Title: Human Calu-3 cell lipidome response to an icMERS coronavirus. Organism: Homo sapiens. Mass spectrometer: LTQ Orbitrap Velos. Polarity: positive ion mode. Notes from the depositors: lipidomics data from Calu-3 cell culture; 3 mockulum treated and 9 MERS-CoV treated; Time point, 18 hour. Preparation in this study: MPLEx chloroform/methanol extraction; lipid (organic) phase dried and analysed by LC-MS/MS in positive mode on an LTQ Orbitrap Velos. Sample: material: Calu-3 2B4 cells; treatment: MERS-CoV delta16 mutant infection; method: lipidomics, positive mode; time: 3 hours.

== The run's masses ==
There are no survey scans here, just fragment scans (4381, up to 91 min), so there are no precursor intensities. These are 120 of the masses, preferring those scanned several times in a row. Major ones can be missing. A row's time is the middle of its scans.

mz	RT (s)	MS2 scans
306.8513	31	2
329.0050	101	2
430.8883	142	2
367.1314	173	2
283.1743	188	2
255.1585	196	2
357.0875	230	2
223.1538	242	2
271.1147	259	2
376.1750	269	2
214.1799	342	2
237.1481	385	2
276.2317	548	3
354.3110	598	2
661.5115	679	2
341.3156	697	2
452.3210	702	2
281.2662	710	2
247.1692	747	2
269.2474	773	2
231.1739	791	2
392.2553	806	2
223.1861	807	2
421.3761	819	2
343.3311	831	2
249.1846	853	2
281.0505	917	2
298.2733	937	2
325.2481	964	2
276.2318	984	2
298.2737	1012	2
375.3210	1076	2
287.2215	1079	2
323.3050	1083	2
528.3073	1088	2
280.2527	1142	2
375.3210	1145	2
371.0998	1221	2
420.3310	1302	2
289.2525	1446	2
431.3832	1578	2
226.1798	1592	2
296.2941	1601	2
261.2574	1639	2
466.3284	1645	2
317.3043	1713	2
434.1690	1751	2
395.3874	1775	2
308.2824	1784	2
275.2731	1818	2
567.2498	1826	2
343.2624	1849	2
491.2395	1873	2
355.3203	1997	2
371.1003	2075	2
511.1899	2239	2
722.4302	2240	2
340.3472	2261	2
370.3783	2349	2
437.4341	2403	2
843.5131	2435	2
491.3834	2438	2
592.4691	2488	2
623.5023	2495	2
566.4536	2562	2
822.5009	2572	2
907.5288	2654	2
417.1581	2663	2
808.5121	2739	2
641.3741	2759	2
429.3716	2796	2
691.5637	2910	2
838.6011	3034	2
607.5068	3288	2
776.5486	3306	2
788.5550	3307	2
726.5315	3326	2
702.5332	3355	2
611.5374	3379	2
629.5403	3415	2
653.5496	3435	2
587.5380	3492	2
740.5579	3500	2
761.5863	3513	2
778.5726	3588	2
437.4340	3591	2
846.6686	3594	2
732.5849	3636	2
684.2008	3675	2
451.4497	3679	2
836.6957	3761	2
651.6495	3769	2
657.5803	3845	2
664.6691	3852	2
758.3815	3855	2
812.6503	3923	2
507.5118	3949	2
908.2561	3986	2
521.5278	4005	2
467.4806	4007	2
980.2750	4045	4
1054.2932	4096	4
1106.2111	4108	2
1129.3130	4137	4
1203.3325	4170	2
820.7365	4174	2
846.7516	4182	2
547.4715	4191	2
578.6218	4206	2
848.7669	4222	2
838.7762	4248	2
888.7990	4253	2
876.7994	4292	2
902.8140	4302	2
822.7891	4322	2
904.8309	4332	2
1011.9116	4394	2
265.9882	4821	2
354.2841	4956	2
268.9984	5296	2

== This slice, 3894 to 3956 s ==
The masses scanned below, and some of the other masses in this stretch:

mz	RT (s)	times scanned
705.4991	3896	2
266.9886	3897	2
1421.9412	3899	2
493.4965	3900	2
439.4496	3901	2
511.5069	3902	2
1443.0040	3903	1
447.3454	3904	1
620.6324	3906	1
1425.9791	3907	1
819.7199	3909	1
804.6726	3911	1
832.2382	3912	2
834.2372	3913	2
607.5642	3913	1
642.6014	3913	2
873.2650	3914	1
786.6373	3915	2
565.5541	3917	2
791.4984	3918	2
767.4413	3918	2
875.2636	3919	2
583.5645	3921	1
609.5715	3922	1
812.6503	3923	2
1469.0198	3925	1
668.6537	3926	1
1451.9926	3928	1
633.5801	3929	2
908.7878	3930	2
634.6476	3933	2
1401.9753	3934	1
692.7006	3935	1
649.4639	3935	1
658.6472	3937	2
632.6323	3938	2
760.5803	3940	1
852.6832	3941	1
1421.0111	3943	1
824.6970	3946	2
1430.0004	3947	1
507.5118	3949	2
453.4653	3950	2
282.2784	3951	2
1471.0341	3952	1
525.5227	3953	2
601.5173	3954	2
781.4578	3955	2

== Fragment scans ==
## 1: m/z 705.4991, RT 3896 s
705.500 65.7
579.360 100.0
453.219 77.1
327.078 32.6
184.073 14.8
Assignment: Best ion formula, uncertain: C45H70O4P+. A better scan would help confirm this.
Structure candidates for C45H69O4P [M+H]+, most likely first: tris(4-nonylphenyl) phosphate, CCCCCCCCCc1ccc(OP(=O)(Oc2ccc(CCCCCCCCC)cc2)Oc2ccc(CCCCCCCCC)cc2)cc1: 5%; tris(2-nonylphenyl) phosphate, CCCCCCCCCc1ccccc1OP(=O)(Oc1ccccc1CCCCCCCCC)Oc1ccccc1CCCCCCCCC: 5%; something else: 90%

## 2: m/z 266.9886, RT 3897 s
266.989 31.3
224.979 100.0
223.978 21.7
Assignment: Likely inorganic or metal-containing ion.

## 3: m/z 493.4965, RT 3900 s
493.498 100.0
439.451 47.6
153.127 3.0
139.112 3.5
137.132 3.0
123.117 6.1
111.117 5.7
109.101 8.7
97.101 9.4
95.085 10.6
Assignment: Best ion formula, uncertain: C33H65O2+. A better scan would help confirm this.

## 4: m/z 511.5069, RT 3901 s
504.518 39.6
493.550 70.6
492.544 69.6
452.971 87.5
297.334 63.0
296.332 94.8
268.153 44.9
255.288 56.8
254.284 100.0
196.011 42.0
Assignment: The ion is C33H67O3+. A better scan would help confirm this.

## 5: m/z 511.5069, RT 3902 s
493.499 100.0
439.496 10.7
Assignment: The ion is C33H67O3+.

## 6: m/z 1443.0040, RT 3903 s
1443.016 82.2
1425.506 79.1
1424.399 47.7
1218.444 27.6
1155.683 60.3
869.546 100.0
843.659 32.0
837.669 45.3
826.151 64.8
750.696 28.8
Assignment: Best ion formula, uncertain: C79H146NO17P2+. A better scan would help confirm this. Some main peaks are unassigned, so the spectrum may be mixed.

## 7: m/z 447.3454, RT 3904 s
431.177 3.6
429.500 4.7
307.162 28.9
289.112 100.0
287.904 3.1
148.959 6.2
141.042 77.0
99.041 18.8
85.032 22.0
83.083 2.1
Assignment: Best ion formula, uncertain: C28H47O4+. A better scan would help confirm this. Some main peaks are unassigned, so the spectrum may be mixed.

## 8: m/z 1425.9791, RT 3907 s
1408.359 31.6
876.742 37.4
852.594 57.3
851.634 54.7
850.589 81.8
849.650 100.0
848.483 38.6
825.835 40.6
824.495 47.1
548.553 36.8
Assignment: Best ion formula, uncertain: C79H143O17P2+. This ion alone may not settle the call. Some main peaks are unassigned, so the spectrum may be mixed.

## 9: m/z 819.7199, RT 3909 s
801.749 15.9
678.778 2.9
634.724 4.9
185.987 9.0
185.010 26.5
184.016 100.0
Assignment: A weak lead: PE-Cer 45:0;O2, C47H97N2O6P, [M+H]+. The selected precursor is its M+2 isotope peak.

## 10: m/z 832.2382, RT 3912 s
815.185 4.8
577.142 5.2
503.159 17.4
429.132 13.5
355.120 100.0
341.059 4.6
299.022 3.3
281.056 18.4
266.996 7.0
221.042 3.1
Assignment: Likely siloxane background ion. A better scan would help confirm this.

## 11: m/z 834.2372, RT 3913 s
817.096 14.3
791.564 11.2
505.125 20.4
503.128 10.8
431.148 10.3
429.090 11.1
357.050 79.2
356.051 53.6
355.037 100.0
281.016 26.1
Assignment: Likely siloxane background ion. A better scan would help confirm this.

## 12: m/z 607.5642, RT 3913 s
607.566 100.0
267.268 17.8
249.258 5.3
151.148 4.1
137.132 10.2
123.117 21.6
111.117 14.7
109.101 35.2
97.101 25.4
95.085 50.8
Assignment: The ion is C39H75O4+. Likely class: Glycerolipids.

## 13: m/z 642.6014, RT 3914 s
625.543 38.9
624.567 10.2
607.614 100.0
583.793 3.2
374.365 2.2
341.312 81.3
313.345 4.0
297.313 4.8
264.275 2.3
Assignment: Best ion formula, uncertain: C39H80NO5+. A better scan would help confirm this.

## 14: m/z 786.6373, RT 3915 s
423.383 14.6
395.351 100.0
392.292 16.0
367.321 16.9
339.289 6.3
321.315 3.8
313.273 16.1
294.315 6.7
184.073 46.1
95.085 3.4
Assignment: A weak lead: PE O-40:2, C45H88NO7P, [M+H]+.

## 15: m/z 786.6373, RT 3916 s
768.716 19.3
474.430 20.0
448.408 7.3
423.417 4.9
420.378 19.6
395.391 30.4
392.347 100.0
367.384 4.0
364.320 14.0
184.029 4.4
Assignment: The ion is C45H89NO7P+. A better scan would help confirm this.

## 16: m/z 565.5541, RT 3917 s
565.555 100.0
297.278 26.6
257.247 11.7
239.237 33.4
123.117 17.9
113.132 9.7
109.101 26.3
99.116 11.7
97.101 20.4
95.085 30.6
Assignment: Best ion formula, uncertain: C37H73O3+. This ion alone may not settle the call.

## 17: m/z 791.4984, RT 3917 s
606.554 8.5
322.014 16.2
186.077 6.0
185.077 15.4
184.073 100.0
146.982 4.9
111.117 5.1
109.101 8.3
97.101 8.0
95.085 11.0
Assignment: Fragments with one fitting formula: 111.117 C8H15+, 109.101 C8H13+, 97.101 C7H13+, 95.085 C7H11+. No confident formula. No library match.

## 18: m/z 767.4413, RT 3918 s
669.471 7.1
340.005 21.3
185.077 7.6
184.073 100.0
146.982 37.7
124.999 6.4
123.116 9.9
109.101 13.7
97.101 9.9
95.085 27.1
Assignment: Fragments with one fitting formula: 123.116 C9H15+, 109.101 C8H13+, 97.101 C7H13+, 95.085 C7H11+. No confident formula. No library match.

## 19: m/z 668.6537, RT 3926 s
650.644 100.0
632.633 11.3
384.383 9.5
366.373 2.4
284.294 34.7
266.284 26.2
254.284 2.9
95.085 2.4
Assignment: Ion C42H86NO4+, likely [M+H]+ of C42H85NO4; structure open. Likely class: Sphingolipids.

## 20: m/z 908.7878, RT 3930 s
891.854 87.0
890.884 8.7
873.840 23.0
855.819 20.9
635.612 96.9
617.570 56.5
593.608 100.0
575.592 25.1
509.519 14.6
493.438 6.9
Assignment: Best ion formula, uncertain: C55H106NO8+. A better scan would help confirm this.

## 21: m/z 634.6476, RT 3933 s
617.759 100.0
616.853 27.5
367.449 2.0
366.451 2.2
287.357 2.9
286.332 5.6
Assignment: The ion is C42H84NO2+. A better scan would help confirm this. Some main peaks are unassigned, so the spectrum may be mixed.

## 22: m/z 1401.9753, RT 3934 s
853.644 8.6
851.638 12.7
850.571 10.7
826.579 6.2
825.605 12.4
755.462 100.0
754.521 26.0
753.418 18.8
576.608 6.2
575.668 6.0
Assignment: Best ion formula, uncertain: C77H143O17P2+. This ion alone may not settle the call. Some main peaks are unassigned, so the spectrum may be mixed.

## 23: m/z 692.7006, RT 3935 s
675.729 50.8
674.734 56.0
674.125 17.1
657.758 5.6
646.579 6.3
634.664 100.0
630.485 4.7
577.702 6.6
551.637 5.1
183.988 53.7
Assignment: Likely inorganic or metal-containing ion.

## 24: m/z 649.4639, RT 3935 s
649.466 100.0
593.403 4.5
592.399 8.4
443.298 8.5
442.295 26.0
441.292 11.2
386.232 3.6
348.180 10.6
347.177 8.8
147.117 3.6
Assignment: Neutral losses: C4H8 to 593.403. Best ion formula, uncertain: C42H64O3P+. The selected precursor is its M+2 isotope peak.

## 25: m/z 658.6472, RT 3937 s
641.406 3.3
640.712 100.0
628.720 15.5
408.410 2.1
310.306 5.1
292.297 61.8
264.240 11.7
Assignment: The ion is C44H84NO2+. A better scan would help confirm this. Some main peaks are unassigned, so the spectrum may be mixed.

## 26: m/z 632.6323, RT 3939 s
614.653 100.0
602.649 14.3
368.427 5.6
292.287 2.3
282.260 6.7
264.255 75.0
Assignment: The ion is C42H82NO2+. A better scan would help confirm this. Some main peaks are unassigned, so the spectrum may be mixed.

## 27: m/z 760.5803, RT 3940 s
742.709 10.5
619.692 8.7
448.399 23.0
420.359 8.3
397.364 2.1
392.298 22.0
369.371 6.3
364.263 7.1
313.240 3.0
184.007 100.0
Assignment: A weak lead: PC 34:1, C42H82NO8P, [M+H]+. A better scan would help confirm this.

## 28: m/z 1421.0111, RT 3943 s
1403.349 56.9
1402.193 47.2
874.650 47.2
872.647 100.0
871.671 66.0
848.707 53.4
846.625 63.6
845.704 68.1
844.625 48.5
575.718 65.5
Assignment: Best ion formula, uncertain: C77H146NO17P2+. The selected precursor is its M+2 isotope peak.

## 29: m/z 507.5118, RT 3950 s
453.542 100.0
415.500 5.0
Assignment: Best ion formula, uncertain: C34H67O2+. A better scan would help confirm this. Some main peaks are unassigned, so the spectrum may be mixed.

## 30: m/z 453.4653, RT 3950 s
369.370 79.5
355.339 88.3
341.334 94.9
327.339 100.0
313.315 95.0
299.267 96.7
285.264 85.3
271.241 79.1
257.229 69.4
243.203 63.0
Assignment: Best ion formula, uncertain: C30H61O2+. Some main peaks are unassigned, so the spectrum may be mixed.

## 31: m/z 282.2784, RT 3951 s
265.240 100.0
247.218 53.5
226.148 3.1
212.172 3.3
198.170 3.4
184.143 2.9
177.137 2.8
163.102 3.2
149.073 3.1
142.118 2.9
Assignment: Best ion formula, uncertain: C18H36NO+. A better scan would help confirm this.

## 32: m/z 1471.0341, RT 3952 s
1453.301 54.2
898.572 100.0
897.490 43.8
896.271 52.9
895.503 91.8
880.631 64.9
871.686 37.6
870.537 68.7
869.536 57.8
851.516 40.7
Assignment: Best ion formula, uncertain: C81H150NO17P2+. Some main peaks are unassigned, so the spectrum may be mixed.

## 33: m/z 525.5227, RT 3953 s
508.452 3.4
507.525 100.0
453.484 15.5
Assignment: Best ion formula, uncertain: C34H69O3+. This ion alone may not settle the call. Some main peaks are unassigned, so the spectrum may be mixed.

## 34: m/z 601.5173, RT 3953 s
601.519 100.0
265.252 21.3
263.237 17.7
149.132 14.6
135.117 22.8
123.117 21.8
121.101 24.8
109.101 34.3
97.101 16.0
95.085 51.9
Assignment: Ion C39H69O4+, likely [M+H-H2O]+ of C39H70O5; structure open.

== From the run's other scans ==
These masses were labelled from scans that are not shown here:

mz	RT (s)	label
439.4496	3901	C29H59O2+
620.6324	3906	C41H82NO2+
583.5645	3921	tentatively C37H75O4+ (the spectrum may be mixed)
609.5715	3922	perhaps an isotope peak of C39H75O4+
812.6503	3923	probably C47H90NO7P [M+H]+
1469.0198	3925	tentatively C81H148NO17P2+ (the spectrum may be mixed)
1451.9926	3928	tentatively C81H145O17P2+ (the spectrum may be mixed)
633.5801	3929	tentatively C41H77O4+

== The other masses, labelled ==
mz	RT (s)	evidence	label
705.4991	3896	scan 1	tentatively C45H70O4P+
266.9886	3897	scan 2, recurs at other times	probably an inorganic or metal-containing ion (perhaps background, or a peak's tail)
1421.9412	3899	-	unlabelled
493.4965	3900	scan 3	tentatively C33H65O2+
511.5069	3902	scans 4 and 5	probably C33H67O3+
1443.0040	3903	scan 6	tentatively C79H146NO17P2+ (the spectrum may be mixed)
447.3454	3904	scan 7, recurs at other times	tentatively C28H47O4+ (the spectrum may be mixed) (perhaps background, or a peak's tail)
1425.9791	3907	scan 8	tentatively C79H143O17P2+ (the spectrum may be mixed)
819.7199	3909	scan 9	perhaps an isotope peak of C47H98N2O6P+
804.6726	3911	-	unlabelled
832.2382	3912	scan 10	probably a siloxane background ion
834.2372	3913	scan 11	probably a siloxane background ion
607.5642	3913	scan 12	C39H75O4+
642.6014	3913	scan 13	tentatively C39H80NO5+
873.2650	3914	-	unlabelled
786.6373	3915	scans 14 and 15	tentatively PE O-40:2, C45H88NO7P [M+H]+
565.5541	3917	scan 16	tentatively C37H73O3+
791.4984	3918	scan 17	unlabelled
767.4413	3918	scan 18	unlabelled
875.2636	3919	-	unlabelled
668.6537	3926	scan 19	probably C42H85NO4 [M+H]+
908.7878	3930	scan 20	tentatively C55H106NO8+
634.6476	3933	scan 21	probably C42H84NO2+ (the spectrum may be mixed)
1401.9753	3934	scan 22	tentatively C77H143O17P2+ (the spectrum may be mixed)
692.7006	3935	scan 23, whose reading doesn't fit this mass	unlabelled
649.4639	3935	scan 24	perhaps an isotope peak of C42H64O3P+
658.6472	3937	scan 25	probably C44H84NO2+ (the spectrum may be mixed)
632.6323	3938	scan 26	probably C42H82NO2+ (the spectrum may be mixed)
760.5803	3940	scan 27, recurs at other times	tentatively PC 34:1, C42H82NO8P [M+H]+ (perhaps background, or a peak's tail)
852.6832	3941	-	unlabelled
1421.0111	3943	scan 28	perhaps an isotope peak of C77H146NO17P2+
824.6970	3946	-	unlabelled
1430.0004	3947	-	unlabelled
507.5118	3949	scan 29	tentatively C34H67O2+ (the spectrum may be mixed)
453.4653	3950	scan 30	tentatively C30H61O2+ (the spectrum may be mixed)
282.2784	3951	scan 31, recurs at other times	tentatively C18H36NO+ (perhaps background, or a peak's tail)
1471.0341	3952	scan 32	tentatively C81H150NO17P2+ (the spectrum may be mixed)
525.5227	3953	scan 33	tentatively C34H69O3+ (the spectrum may be mixed)
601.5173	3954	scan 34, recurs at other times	probably C39H70O5 [M+H-H2O]+ (perhaps background, or a peak's tail)
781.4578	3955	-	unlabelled